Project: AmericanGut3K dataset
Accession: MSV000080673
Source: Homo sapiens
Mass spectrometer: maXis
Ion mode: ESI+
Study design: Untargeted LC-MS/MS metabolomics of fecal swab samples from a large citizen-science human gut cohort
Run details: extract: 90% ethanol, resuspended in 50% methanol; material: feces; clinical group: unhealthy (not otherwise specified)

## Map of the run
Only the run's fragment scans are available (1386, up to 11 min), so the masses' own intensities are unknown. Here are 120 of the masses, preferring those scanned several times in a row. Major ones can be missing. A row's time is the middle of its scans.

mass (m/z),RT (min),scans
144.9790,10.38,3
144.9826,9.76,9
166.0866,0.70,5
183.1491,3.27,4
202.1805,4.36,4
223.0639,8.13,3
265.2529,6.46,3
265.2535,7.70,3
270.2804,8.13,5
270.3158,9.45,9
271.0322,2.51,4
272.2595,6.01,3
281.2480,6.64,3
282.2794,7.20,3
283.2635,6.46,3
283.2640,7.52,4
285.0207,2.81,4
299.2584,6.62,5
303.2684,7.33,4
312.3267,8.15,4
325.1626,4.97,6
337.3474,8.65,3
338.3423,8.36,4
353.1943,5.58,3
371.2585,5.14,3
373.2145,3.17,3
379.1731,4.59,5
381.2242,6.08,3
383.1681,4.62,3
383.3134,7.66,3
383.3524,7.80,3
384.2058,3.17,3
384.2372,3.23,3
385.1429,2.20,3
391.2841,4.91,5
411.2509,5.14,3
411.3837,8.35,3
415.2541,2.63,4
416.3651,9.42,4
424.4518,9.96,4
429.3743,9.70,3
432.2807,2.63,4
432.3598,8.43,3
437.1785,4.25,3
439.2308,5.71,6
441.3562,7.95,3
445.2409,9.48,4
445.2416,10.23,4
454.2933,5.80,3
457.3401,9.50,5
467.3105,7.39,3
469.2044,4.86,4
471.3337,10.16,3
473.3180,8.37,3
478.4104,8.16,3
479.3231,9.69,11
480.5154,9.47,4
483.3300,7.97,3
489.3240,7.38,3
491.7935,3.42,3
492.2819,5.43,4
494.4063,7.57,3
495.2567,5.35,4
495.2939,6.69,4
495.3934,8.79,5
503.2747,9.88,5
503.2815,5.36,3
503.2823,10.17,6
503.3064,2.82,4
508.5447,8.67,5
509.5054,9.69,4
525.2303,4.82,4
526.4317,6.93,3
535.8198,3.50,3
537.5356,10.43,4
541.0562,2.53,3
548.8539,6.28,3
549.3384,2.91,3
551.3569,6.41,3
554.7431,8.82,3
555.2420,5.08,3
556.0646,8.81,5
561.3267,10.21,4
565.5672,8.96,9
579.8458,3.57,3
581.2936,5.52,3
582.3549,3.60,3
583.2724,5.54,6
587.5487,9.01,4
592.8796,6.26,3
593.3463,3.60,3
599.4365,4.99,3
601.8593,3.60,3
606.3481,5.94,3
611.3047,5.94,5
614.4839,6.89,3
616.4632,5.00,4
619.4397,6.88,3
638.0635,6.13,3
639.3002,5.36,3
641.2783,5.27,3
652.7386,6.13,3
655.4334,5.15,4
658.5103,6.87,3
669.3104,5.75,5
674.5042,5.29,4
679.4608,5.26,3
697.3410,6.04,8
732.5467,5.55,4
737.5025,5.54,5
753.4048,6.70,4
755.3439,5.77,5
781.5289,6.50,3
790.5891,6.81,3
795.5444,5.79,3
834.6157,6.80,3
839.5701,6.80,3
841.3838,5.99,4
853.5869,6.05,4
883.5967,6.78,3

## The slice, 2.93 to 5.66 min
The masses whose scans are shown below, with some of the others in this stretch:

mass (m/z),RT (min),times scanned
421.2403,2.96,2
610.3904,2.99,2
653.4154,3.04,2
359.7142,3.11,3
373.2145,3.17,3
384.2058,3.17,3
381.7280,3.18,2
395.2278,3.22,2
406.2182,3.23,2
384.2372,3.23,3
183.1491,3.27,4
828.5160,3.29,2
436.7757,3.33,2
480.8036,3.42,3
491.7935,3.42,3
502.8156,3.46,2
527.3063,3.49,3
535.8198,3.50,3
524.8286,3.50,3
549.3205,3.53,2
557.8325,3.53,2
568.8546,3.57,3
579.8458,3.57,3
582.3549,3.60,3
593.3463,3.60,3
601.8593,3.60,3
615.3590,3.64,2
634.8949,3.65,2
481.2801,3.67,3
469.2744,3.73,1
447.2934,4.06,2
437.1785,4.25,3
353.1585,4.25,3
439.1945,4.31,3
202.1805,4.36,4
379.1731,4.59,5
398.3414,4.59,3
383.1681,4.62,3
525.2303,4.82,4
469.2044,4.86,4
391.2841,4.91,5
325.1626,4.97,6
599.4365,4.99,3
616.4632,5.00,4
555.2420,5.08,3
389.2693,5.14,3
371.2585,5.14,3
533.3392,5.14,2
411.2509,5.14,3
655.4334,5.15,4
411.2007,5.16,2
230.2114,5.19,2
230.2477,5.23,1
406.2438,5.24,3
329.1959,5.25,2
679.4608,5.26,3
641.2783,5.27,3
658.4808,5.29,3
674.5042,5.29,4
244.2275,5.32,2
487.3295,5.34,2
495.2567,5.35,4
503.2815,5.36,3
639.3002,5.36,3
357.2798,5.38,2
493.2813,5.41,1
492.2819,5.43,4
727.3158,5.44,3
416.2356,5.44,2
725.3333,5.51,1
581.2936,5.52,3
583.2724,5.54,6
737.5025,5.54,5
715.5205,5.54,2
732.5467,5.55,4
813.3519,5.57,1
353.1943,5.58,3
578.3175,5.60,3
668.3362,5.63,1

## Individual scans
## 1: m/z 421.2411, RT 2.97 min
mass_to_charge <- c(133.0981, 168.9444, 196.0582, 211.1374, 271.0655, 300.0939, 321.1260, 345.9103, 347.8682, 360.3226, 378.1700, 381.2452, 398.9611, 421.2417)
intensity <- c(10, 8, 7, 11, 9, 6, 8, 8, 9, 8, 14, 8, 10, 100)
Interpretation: Tentative composition C18H38NaO9+. This ion alone may not settle the call.

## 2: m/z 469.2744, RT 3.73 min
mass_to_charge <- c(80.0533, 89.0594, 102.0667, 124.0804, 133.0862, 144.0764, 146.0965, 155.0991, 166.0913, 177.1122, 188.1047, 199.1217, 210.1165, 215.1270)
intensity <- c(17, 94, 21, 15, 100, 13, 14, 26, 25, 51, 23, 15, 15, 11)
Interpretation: By mass alone: 146.0965 C10H12N+, 133.0862 C6H13O3+, 89.0594 C4H9O2+.

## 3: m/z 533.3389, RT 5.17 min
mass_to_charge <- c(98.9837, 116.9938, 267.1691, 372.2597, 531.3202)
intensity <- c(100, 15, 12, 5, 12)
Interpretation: Tentative composition C24H55O8P2+. Confidence 0.60.

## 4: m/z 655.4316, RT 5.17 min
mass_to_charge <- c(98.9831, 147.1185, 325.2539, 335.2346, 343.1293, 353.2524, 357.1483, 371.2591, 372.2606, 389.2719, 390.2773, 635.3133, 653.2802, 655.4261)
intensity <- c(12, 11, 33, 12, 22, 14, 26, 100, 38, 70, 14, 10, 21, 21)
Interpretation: No confident match or formula.

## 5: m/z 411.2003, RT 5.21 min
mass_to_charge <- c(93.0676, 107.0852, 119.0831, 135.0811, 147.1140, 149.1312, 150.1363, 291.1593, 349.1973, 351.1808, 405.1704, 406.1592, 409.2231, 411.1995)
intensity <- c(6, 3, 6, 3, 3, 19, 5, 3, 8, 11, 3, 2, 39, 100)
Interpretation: Ion C19H32NaO8+, likely [M+Na]+ of C19H32O8; structure open. Confidence 0.89.

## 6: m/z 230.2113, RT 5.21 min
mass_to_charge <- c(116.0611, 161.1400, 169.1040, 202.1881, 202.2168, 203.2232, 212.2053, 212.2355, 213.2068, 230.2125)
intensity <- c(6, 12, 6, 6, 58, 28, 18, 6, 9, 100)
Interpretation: Composition C13H28NO2+; not identified further. A better scan would help confirm this.

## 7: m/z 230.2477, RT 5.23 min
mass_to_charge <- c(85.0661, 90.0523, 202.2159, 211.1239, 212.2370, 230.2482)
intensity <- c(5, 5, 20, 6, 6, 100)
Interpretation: Ion C14H32NO+, likely [M+H]+ of C14H31NO; structure open. Confidence 0.73.

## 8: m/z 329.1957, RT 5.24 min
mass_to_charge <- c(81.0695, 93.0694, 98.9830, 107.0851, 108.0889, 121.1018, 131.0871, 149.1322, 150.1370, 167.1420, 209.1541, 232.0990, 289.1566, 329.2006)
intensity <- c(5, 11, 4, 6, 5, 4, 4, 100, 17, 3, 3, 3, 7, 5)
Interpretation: Peaks explained: 149.1322 C11H17+, 121.1018 C9H13+, 107.0851 C8H11+, 93.0694 C7H9+, 81.0695 C6H9+. Ion C17H29O6+, likely [M+H]+ of C17H28O6; structure open. Confidence 0.87. Class: Carboxylic acids and derivatives.

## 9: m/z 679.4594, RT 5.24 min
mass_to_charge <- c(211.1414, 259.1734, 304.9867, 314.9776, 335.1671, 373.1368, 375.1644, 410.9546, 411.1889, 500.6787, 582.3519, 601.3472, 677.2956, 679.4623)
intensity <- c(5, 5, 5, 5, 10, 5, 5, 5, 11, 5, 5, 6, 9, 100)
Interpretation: Tentative composition C33H68NaO12+. This ion alone may not settle the call.

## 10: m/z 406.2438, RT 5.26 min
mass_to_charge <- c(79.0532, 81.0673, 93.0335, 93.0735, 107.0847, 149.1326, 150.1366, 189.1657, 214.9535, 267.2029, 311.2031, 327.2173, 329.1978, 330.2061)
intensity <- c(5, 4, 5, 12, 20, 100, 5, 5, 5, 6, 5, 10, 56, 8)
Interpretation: Elutes with scan 5, and the two masses fit one molecule, C19H32O8, as [M+Na]+ there and [M+NH4]+ here. So this ion is probably C19H36NO8+.

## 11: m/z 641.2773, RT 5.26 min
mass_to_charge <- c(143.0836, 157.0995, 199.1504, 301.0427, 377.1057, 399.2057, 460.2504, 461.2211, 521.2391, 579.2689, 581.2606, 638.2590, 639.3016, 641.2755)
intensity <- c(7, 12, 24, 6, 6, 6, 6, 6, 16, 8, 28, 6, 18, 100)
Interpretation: Unknown.

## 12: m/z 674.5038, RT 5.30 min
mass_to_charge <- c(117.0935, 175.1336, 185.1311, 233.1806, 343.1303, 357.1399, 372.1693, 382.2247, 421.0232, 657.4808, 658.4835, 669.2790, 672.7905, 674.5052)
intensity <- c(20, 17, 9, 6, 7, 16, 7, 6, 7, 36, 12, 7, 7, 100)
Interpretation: Composition C33H72NO12+; not identified further. A better scan would help confirm this.

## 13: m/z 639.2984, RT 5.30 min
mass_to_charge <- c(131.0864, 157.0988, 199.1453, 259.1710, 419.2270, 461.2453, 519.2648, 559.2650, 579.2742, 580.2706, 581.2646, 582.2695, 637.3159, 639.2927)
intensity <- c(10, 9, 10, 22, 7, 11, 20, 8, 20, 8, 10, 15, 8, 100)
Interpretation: Tentative composition C30H48NaO13+. A better scan would help confirm this.

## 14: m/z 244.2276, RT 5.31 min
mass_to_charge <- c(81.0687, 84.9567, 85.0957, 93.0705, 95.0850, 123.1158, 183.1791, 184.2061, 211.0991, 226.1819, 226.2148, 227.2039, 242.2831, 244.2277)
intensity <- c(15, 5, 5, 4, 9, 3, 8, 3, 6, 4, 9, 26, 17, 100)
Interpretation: Composition C14H30NO2+; not identified further.

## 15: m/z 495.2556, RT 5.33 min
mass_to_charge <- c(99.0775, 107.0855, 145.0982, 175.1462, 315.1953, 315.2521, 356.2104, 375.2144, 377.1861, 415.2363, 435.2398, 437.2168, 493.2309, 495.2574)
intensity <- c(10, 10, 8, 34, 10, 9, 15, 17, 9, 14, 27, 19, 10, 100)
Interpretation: Tentative composition C24H40NaO9+. A better scan would help confirm this.

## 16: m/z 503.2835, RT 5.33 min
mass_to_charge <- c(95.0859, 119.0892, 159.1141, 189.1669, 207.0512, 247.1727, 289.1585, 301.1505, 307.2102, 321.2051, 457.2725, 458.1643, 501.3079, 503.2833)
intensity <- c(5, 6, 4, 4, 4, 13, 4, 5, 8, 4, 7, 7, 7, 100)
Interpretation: By mass alone: 95.0859 C7H11+.

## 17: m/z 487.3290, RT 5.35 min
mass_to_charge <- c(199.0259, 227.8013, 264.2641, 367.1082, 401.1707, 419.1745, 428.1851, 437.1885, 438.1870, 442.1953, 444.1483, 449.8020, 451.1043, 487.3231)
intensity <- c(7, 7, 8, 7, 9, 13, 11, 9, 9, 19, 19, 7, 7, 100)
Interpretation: No confident match or formula.

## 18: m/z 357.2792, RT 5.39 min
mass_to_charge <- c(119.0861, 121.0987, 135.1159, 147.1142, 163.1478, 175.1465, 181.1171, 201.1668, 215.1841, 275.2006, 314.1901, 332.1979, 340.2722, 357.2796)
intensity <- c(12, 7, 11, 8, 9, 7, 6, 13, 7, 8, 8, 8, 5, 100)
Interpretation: Composition C24H37O2+; not identified further.

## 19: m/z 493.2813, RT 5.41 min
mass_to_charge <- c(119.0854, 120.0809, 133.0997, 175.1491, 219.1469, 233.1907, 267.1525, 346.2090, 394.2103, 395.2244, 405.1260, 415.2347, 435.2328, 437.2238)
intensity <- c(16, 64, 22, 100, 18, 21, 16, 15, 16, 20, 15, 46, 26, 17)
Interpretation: Precursor loses C6H6 to 415.2347. By mass alone: 120.0809 C8H10N+, 119.0854 C9H11+.

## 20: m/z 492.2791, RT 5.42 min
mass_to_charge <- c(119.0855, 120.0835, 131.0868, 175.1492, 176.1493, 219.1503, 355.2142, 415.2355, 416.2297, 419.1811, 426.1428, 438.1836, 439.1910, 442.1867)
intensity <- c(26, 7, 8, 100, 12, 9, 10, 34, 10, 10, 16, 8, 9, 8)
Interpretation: Composition C23H42NO10+; not identified further. A better scan would help confirm this.

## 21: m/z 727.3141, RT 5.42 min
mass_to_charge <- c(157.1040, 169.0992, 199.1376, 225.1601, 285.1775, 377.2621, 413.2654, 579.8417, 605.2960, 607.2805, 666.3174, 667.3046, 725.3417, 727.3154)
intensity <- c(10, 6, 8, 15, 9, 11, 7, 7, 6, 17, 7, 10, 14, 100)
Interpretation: Tentative composition C33H52NaO16+. This ion alone may not settle the call.

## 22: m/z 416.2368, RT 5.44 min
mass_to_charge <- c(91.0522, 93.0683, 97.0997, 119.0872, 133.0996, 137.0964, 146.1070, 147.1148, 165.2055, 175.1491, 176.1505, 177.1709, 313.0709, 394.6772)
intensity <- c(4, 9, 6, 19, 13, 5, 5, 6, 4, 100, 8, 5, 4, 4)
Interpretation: Tentative composition C23H34N3O2S+. A better scan would help confirm this.

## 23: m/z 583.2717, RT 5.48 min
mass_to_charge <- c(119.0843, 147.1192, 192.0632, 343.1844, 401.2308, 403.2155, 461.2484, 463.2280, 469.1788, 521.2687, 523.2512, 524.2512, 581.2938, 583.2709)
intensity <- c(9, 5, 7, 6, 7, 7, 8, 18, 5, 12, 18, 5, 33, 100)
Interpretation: Tentative composition C27H44NaO12+. Confidence 0.60.

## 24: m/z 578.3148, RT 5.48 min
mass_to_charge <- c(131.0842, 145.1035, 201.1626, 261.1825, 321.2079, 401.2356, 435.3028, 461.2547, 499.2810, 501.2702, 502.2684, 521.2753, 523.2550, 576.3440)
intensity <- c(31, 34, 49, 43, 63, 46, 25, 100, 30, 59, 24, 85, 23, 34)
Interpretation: Tentative composition C27H48NO12+. A better scan would help confirm this.

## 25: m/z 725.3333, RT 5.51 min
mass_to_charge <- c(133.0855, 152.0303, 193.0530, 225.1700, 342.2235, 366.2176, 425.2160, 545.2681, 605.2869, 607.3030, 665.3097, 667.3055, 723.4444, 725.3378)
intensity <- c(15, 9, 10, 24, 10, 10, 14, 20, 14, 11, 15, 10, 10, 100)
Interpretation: Tentative composition C34H54NaO15+. A better scan would help confirm this.

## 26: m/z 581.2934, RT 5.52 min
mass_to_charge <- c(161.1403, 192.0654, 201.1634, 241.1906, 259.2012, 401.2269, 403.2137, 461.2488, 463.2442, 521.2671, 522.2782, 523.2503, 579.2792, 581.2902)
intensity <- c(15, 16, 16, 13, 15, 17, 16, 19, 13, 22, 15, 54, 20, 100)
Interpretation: Tentative composition C30H45O11+. A better scan would help confirm this.

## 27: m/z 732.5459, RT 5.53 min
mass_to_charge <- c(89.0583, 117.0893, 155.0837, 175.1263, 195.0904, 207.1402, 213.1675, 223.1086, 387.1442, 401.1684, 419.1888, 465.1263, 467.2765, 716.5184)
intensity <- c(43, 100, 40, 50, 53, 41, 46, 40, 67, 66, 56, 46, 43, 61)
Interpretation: Tentative composition C36H78NO13+. A better scan would help confirm this. Much of the strong signal is not assigned to this ion.

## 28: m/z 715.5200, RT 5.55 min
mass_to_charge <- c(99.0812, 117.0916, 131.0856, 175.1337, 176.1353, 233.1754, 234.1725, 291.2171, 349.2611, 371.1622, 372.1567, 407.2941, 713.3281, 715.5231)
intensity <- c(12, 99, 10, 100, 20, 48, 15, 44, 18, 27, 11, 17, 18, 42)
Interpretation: [M+H]+ of C36H74O13; best candidate, uncertain: PPG (12), CC(O)COC(C)COC(C)COC(C)COC(C)COC(C)COC(C)COC(C)COC(C)COC(C)COC(C)COC(C)CO.

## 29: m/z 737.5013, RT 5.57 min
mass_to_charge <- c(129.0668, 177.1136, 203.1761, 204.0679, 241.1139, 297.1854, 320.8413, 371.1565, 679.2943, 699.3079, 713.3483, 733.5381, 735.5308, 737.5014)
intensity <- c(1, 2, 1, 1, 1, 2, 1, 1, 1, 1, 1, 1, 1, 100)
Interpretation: Appears at about the same time as scan 28, and the two masses fit one molecule, C36H74O13, as [M+H]+ there and [M+Na]+ here. That would make the ion C36H74NaO13+.

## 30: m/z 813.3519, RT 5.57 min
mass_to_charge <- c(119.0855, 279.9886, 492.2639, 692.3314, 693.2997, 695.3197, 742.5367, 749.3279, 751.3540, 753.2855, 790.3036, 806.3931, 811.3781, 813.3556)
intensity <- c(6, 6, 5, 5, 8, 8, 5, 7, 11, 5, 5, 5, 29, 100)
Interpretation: By mass alone: 119.0855 C9H11+.

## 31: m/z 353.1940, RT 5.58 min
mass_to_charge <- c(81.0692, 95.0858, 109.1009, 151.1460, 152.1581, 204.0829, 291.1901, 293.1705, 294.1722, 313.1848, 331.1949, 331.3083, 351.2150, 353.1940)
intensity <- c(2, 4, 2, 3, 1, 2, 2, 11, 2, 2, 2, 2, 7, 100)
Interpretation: Tentative composition C17H30NaO6+.

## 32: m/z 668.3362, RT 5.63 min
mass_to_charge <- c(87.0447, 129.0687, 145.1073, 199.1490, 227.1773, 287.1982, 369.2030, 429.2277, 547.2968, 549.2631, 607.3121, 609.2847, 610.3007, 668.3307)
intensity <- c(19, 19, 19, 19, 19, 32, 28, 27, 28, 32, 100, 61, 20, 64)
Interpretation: By mass alone: 145.1073 C5H13N4O+, 87.0447 C4H7O2+.

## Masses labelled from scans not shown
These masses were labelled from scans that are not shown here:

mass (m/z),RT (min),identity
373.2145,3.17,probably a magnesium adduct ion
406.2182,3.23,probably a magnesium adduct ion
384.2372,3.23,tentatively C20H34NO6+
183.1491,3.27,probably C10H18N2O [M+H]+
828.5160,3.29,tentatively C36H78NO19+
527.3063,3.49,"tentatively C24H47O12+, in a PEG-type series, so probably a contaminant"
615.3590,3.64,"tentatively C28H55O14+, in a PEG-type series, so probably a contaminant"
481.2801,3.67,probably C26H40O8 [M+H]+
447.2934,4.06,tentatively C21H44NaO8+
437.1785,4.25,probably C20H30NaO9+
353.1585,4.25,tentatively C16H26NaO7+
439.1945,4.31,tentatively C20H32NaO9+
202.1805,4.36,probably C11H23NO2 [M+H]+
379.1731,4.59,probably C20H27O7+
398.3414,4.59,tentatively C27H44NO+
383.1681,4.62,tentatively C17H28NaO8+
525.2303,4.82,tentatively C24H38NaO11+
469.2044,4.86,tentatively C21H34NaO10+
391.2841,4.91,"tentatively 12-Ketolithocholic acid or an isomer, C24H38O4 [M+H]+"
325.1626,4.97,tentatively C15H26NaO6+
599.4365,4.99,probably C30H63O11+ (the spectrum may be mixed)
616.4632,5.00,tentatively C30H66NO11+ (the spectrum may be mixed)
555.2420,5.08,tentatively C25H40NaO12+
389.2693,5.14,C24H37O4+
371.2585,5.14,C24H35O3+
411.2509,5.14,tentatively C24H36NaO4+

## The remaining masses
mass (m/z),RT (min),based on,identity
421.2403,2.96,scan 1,tentatively C18H38NaO9+
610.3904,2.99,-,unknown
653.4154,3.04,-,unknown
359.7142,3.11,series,"probably a PEG-type polymer or detergent, one of a series 44.026 Da apart in neutral mass"
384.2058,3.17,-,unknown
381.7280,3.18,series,"probably a PEG-type polymer or detergent, one of a series 44.026 Da apart in neutral mass"
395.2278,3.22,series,"probably a PEG-type polymer or detergent, one of a series 44.026 Da apart in neutral mass"
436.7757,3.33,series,"probably a PEG-type polymer or detergent, one of a series 44.026 Da apart in neutral mass"
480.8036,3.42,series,"probably a PEG-type polymer or detergent, one of a series 44.026 Da apart in neutral mass"
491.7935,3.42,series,"probably a PEG-type polymer or detergent, one of a series 44.026 Da apart in neutral mass"
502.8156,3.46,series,"probably a PEG-type polymer or detergent, one of a series 44.026 Da apart in neutral mass"
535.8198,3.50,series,"probably a PEG-type polymer or detergent, one of a series 44.026 Da apart in neutral mass"
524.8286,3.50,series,"probably a PEG-type polymer or detergent, one of a series 44.026 Da apart in neutral mass"
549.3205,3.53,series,"probably a PEG-type polymer or detergent, one of a series 44.026 Da apart in neutral mass"
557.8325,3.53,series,"probably a PEG-type polymer or detergent, one of a series 44.026 Da apart in neutral mass"
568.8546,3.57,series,"probably a PEG-type polymer or detergent, one of a series 44.026 Da apart in neutral mass"
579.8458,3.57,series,"probably a PEG-type polymer or detergent, one of a series 44.026 Da apart in neutral mass"
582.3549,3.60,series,"probably a PEG-type polymer or detergent, one of a series 44.026 Da apart in neutral mass"
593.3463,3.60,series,"probably a PEG-type polymer or detergent, one of a series 44.026 Da apart in neutral mass"
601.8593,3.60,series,"probably a PEG-type polymer or detergent, one of a series 44.026 Da apart in neutral mass"
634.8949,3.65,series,"probably a PEG-type polymer or detergent, one of a series 44.026 Da apart in neutral mass"
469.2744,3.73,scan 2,unknown
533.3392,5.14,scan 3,tentatively C24H55O8P2+
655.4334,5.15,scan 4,unknown
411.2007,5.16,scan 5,probably C19H32O8 [M+Na]+
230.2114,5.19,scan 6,probably C13H28NO2+
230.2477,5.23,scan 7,probably C14H31NO [M+H]+
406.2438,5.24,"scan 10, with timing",probably [M+NH4]+ of the molecule that gives 411.2007 (C19H32O8)
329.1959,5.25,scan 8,probably C17H28O6 [M+H]+
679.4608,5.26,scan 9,tentatively C33H68NaO12+
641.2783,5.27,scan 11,unknown
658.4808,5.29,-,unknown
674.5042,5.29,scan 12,probably C33H72NO12+
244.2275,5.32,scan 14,probably C14H30NO2+
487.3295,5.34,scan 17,unknown
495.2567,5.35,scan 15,tentatively C24H40NaO9+
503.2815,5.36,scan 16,unknown
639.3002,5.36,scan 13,tentatively C30H48NaO13+
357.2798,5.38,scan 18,probably C24H37O2+
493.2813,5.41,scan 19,unknown
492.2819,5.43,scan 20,probably C23H42NO10+
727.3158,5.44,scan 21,tentatively C33H52NaO16+
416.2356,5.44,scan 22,tentatively C23H34N3O2S+
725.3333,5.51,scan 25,tentatively C34H54NaO15+
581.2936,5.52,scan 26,tentatively C30H45O11+
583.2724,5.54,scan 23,tentatively C27H44NaO12+
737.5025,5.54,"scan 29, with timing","probably [M+Na]+ of the molecule that gives 715.5205 (tentatively PPG (12)), usually a lab contaminant"
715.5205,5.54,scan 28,"tentatively PPG (12), C36H74O13 [M+H]+, usually a lab contaminant"
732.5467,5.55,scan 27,tentatively C36H78NO13+ (the spectrum may be mixed)
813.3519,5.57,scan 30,unknown
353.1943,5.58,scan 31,tentatively C17H30NaO6+
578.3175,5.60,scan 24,tentatively C27H48NO12+
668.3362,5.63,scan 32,unknown

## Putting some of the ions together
- At 5.16 min, 2 masses probably come from one molecule, C19H32O8: 411.2007 [M+Na]+ and 406.2438 [M+NH4]+.
- At 5.54 min, 2 masses probably come from one molecule, tentatively PPG (12) (C36H74O13), usually a lab contaminant: 715.5205 [M+H]+ and 737.5025 [M+Na]+.